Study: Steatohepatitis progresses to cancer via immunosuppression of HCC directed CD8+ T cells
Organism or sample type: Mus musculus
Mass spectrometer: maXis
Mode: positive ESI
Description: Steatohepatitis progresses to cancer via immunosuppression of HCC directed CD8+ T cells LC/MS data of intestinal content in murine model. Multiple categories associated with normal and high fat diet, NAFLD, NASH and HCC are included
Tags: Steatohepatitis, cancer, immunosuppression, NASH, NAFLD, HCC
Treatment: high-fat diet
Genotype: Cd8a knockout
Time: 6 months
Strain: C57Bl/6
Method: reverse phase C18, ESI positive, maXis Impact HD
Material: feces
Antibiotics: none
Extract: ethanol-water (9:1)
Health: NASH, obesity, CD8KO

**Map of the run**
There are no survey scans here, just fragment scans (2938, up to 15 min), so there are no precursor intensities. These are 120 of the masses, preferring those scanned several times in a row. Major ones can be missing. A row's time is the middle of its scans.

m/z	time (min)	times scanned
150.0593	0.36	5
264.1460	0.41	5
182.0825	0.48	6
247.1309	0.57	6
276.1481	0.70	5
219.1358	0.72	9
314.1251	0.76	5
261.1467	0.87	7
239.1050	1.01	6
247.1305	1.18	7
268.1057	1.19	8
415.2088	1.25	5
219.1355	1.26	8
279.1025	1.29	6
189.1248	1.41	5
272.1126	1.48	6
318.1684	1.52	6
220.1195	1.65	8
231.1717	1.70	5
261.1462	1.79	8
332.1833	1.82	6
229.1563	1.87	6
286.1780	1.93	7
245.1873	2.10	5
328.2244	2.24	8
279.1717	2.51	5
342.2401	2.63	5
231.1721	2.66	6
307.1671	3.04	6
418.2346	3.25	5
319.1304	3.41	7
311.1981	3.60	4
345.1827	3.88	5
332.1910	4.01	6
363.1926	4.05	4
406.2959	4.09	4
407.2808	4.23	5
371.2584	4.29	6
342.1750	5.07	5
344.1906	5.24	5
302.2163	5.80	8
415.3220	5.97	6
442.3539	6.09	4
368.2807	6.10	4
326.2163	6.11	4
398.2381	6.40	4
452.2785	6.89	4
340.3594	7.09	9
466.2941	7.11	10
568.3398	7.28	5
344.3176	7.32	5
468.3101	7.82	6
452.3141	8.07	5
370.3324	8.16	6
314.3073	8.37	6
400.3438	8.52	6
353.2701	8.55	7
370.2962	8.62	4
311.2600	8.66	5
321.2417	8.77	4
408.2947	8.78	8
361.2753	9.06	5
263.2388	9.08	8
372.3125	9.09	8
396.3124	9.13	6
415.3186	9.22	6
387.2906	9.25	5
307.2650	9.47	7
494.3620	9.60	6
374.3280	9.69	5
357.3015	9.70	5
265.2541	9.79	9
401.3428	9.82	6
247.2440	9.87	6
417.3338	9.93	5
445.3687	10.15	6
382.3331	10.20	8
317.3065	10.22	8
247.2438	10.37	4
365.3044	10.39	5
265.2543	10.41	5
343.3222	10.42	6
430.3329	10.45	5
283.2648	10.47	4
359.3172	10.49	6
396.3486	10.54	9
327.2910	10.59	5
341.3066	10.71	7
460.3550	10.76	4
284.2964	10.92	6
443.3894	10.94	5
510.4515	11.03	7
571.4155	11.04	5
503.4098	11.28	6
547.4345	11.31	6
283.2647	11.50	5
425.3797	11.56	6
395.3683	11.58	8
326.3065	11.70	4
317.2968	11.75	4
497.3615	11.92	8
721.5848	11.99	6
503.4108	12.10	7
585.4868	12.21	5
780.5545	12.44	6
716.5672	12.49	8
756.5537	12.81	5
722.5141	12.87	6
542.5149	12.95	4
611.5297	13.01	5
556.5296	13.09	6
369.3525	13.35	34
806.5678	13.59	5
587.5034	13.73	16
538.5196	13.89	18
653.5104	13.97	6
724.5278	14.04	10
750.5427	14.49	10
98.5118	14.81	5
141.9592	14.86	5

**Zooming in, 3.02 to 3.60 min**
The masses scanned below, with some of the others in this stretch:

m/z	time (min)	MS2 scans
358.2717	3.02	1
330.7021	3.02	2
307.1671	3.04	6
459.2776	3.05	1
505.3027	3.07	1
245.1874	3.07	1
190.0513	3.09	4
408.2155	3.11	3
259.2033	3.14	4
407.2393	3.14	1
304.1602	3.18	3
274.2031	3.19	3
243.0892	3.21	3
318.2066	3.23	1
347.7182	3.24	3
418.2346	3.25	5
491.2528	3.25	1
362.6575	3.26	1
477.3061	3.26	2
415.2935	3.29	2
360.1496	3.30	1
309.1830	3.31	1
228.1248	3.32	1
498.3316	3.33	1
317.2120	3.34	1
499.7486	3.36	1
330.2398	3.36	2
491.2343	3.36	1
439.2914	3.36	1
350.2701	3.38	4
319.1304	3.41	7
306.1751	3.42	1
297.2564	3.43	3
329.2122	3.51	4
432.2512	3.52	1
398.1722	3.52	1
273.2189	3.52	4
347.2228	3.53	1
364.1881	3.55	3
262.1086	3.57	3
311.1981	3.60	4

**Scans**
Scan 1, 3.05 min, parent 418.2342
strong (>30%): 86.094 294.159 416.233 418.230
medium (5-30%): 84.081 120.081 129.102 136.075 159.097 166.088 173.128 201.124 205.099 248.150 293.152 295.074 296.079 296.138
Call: Low-mass fragments fit 166.088 C9H12NO2+, 120.081 C8H10N+, 84.081 C5H10N+.

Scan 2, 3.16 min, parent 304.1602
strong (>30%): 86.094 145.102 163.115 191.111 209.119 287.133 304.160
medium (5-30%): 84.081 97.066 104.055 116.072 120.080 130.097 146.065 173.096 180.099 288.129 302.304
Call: Mass differences fit NH3 to 287.133. Low-mass fragments fit 145.102 C11H13+, 130.097 C5H12N3O+, 97.066 C6H9O+, 84.081 C5H10N+.

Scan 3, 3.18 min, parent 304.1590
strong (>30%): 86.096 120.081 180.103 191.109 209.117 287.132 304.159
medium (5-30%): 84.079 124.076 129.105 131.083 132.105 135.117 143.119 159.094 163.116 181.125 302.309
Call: Mass differences fit NH3 to 287.132. Low-mass fragments fit 135.117 C10H15+, 120.081 C8H10N+, 86.096 C5H12N+.

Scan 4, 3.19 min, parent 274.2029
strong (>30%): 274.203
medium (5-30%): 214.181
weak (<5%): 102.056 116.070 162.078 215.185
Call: Likely formula C14H27NO4 ([M+H]+, ion C14H28NO4+). Likely class: Carboxylic acids and derivatives.
Candidates for C14H27NO4 [M+H]+, with the chance of each: 0.36 3-[2-carboxyethyl(octyl)amino]propanoic acid, CCCCCCCCN(CCC(=O)O)CCC(=O)O | 0.18 3-[2-carboxyethyl(2-ethylhexyl)amino]propanoic acid, CCCCC(CC)CN(CCC(=O)O)CCC(=O)O | 0.46 not listed
Peak formulas, by exact mass: m/z 102.056 C4H8NO2+ | m/z 116.070 C5H10NO2+ | m/z 214.181 C12H24NO2+ loss of C2H4O2 | m/z 274.203 C14H28NO4+ (precursor)

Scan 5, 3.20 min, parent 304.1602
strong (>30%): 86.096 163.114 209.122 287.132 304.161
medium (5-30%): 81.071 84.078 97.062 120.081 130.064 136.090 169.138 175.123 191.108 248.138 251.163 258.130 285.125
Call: Low-mass fragments fit 120.081 C8H10N+, 86.096 C5H12N+, 81.071 C6H9+.

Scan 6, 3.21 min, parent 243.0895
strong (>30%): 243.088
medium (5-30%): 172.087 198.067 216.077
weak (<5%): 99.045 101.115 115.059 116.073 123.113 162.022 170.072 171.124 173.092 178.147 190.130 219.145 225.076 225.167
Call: Tentatively lumichrome, Cc1cc2nc3[nH]c(=O)[nH]c(=O)c3nc2cc1C (C12H10N4O2, [M+H]+). Likely class: Pteridines and derivatives.
Candidates for C12H10N4O2 [M+H]+, with the chance of each: 0.58 lumichrome, Cc1cc2nc3[nH]c(=O)[nH]c(=O)c3nc2cc1C | 0.42 not listed
Peak formulas, by exact mass: m/z 99.045 C5H7O2+ | m/z 170.072 C10H8N3+ loss of C2H3NO2 | m/z 172.087 C10H10N3+ loss of C2HNO2 | m/z 198.067 C11H8N3O+ loss of CH3NO | m/z 216.077 C11H10N3O2+ loss of HCN | m/z 225.076 C12H9N4O+ loss of H2O | m/z 243.088 C12H11N4O2+ (precursor)

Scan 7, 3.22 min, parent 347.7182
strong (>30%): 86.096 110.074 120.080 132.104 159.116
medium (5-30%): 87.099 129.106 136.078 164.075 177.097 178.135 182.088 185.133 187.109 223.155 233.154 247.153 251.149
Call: Low-mass fragments fit 86.096 C5H12N+.

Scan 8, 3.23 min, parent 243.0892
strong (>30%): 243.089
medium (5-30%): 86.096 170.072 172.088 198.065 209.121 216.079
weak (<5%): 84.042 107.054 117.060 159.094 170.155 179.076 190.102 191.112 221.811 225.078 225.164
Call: Tentatively lumichrome, Cc1cc2nc3[nH]c(=O)[nH]c(=O)c3nc2cc1C (C12H10N4O2, [M+H]+).

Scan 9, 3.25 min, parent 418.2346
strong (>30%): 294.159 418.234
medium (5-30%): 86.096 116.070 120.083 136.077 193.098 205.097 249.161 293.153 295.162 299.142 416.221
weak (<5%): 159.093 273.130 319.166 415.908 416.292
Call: Low-mass fragments fit 136.077 C8H10NO+, 116.070 C5H10NO2+, 86.096 C5H12N+. Tentative formulas, best first: C22H32N3O5+ 0.11.

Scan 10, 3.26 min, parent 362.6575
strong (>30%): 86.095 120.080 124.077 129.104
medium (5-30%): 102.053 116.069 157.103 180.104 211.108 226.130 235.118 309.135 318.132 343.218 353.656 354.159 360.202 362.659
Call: Not annotated.

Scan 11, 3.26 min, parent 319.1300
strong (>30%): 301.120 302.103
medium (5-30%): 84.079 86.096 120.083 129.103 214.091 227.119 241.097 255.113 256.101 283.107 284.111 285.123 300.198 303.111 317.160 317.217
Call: Ion formula C16H19N2O5+; adduct and structure open.
Candidates for C16H18N2O5 [M+H]+, with the chance of each: 0.18 C=CC1=C(C)C(=O)NC1(O)C=C1NC(=O)C(CCC(=O)O)=C1C | 0.07 C=CC1=C(C)C(O)(C=C2NC(=O)C(CCC(=O)O)=C2C)NC1=O | 0.06 C=CC1=C(C)C(=O)NC1=CC1(O)NC(=O)C(CCC(=O)O)=C1C | 0.04 C=CC1=C(C)C(=CC2(O)NC(=O)C(CCC(=O)O)=C2C)NC1=O | 0.65 not listed
Peak formulas, by exact mass: m/z 86.096 C5H12N+ | m/z 129.103 C6H13N2O+ | m/z 227.119 C14H15N2O+ loss of C2H4O4 | m/z 241.097 C14H13N2O2+ loss of C2H6O3 | m/z 255.113 C15H15N2O2+ loss of CH2O2 + H2O | m/z 283.107 C16H15N2O3+ loss of 2 H2O | m/z 301.120 C16H17N2O4+ loss of H2O | m/z 302.103 C16H16NO5+ loss of NH3 | m/z 303.111 C16H17NO5+•

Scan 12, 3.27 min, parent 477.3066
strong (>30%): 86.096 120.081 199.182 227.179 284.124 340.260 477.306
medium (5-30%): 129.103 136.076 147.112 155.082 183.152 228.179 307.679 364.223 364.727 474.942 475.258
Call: Low-mass fragments fit 147.112 C6H15N2O2+, 120.081 C8H10N+, 86.096 C5H12N+.

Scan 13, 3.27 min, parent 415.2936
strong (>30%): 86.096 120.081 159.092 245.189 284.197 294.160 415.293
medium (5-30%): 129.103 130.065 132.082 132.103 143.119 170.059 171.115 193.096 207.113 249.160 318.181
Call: Likely formula C20H38N4O5 ([M+H]+, ion C20H39N4O5+). A better scan would help confirm this.
Peak formulas, by exact mass: m/z 86.096 C5H12N+ | m/z 120.081 C8H10N+ | m/z 129.103 C6H13N2O+ | m/z 130.065 C9H8N+ | m/z 132.082 C9H10N+ | m/z 132.103 C6H14NO2+ | m/z 143.119 C7H15N2O+ | m/z 159.092 C10H11N2+ | m/z 193.096 C10H13N2O2+ | m/z 207.113 C11H15N2O2+ | m/z 245.189 C17H25O+ | m/z 284.197 C14H26N3O3+ | m/z 415.293 C20H39N4O5+ (precursor)

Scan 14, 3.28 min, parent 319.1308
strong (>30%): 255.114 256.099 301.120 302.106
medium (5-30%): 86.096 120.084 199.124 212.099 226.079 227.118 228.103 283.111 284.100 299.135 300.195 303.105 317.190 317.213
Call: Ion formula C16H19N2O5+; adduct and structure open.
Candidates for C16H18N2O5 [M+H]+, with the chance of each: 0.18 C=CC1=C(C)C(=O)NC1(O)C=C1NC(=O)C(CCC(=O)O)=C1C | 0.07 C=CC1=C(C)C(O)(C=C2NC(=O)C(CCC(=O)O)=C2C)NC1=O | 0.06 C=CC1=C(C)C(=O)NC1=CC1(O)NC(=O)C(CCC(=O)O)=C1C | 0.04 C=CC1=C(C)C(=CC2(O)NC(=O)C(CCC(=O)O)=C2C)NC1=O | 0.65 not listed
Peak formulas, by exact mass: m/z 86.096 C5H12N+ | m/z 199.124 C13H15N2+ | m/z 227.118 C14H15N2O+ loss of C2H4O4 | m/z 228.103 C14H14NO2+ loss of C2H5NO3 | m/z 255.114 C15H15N2O2+ loss of CH2O2 + H2O | m/z 256.099 C15H14NO3+ loss of CH5NO2 | m/z 301.120 C16H17N2O4+ loss of H2O

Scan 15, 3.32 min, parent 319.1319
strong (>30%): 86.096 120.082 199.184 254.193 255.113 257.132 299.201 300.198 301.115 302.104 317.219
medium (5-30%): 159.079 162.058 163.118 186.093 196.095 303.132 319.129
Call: Best ion formula, uncertain: C16H19N2O5+. A better scan would help confirm this. Some main peaks are unassigned, so the spectrum may be mixed.

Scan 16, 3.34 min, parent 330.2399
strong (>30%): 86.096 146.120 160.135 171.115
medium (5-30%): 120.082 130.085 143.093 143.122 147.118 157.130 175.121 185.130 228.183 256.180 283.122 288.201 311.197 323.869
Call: Best ion formula, uncertain: C16H32N3O4+.

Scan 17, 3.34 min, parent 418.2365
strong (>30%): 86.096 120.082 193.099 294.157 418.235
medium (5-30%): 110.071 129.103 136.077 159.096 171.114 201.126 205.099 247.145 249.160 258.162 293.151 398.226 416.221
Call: Low-mass fragments fit 120.082 C8H10N+, 86.096 C5H12N+.

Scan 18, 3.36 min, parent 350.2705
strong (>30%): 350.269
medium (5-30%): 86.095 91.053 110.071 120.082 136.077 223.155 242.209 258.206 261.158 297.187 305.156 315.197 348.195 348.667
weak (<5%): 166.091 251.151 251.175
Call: Best ion formula, uncertain: C21H36NO3+.

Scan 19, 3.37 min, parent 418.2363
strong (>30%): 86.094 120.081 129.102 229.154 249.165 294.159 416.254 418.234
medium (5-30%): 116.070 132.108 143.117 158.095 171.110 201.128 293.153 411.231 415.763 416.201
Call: Low-mass fragments fit 120.081 C8H10N+, 116.070 C5H10NO2+.

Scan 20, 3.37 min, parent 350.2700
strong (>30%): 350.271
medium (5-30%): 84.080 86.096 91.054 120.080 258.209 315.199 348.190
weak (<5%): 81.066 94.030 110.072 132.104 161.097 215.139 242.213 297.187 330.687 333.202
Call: Ion formula C21H36NO3+; adduct and structure open.

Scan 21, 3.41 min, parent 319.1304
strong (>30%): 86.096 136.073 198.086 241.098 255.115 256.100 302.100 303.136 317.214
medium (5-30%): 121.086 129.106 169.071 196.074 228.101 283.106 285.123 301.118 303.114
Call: Ion formula C16H19N2O5+; adduct and structure open. A better scan would help confirm this.

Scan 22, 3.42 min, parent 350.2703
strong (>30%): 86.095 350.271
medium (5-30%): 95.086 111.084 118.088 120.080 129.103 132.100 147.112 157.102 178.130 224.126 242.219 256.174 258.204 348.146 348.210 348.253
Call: Best ion formula, uncertain: C21H36NO3+.

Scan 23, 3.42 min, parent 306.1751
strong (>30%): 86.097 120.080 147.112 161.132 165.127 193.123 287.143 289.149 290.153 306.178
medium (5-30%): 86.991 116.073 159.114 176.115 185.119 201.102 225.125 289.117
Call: Mass differences fit NH3 to 289.149. Low-mass fragments fit 147.112 C6H15N2O2+, 86.097 C5H12N+. Tentative formulas, best first: C14H28NO4S+ 0.18.

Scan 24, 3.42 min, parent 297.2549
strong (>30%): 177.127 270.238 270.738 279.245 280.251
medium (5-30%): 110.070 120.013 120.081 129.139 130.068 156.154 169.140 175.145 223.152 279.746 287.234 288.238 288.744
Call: Mass differences fit H2O to 279.245. Low-mass fragments fit 129.139 C7H17N2+.

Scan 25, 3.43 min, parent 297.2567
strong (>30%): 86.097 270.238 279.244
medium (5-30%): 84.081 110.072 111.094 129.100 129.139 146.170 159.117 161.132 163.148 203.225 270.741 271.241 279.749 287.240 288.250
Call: Low-mass fragments fit 163.148 C12H19+, 159.117 C12H15+, 86.097 C5H12N+, 84.081 C5H10N+.

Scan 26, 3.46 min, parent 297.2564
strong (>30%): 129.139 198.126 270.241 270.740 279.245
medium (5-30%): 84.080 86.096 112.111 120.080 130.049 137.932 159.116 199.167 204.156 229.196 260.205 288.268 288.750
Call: Mass differences fit H2O to 279.245. Low-mass fragments fit 86.096 C5H12N+.

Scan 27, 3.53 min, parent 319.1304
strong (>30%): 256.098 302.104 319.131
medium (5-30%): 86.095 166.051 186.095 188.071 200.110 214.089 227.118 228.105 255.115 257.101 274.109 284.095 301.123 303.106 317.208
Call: Mass differences fit NH3 to 302.104. Tentative formulas, best first: C11H24N2NaO5S+ 0.14.

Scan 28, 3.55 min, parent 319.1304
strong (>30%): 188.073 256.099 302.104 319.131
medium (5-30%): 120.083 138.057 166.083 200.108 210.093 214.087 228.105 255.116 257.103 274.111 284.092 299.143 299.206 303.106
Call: Ion formula C16H19N2O5+; adduct and structure open.
Peak formulas, by exact mass: m/z 200.108 C13H14NO+ | m/z 210.093 C14H12NO+ | m/z 214.087 C13H12NO2+ | m/z 256.099 C15H14NO3+ loss of CH5NO2 | m/z 284.092 C16H14NO4+ loss of H2O + NH3 | m/z 302.104 C16H16NO5+ loss of NH3 | m/z 319.131 C16H19N2O5+ (precursor)

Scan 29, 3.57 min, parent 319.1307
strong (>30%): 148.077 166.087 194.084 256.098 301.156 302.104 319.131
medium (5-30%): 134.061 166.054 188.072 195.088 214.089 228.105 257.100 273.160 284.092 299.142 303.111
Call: Best ion formula, uncertain: C16H19N2O5+.
Peak formulas, by exact mass: m/z 134.061 C8H8NO+ | m/z 148.077 C9H10NO+ | m/z 166.087 C9H12NO2+ | m/z 188.072 C11H10NO2+ | m/z 194.084 C13H10N2+• | m/z 256.098 C15H14NO3+ loss of CH5NO2 | m/z 284.092 C16H14NO4+ loss of H2O + NH3 | m/z 302.104 C16H16NO5+ loss of NH3 | m/z 303.111 C16H17NO5+• | m/z 319.131 C16H19N2O5+ (precursor)

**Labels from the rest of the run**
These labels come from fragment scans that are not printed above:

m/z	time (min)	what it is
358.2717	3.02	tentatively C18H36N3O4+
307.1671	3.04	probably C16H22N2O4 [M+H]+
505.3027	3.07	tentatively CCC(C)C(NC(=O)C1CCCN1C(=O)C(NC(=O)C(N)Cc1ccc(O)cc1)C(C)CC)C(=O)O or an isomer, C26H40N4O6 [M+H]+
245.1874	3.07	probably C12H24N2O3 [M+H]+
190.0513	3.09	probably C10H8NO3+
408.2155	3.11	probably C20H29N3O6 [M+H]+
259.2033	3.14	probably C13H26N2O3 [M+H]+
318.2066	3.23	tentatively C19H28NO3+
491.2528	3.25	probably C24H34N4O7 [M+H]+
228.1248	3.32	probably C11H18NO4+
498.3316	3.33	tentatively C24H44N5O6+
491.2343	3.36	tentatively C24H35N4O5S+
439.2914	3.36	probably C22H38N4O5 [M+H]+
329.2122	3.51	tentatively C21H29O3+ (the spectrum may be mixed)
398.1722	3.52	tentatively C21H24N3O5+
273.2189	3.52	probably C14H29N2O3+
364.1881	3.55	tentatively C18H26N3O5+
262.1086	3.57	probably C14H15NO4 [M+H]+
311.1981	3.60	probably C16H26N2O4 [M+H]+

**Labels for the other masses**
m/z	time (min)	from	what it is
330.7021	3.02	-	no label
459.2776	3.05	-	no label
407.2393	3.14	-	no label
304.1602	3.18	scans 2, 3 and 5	no label
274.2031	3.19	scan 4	probably C14H27NO4 [M+H]+
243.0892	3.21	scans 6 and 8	tentatively lumichrome, C12H10N4O2 [M+H]+
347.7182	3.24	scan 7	no label
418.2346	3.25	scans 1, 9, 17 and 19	no label
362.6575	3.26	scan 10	no label
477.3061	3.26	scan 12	no label
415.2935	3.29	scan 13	probably C20H38N4O5 [M+H]+
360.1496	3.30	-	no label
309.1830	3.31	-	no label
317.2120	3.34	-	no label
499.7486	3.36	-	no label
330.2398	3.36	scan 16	tentatively C16H32N3O4+
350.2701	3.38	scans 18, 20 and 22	tentatively C21H36NO3+
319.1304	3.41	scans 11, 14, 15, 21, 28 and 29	C16H19N2O5+
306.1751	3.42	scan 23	no label
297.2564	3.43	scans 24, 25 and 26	no label
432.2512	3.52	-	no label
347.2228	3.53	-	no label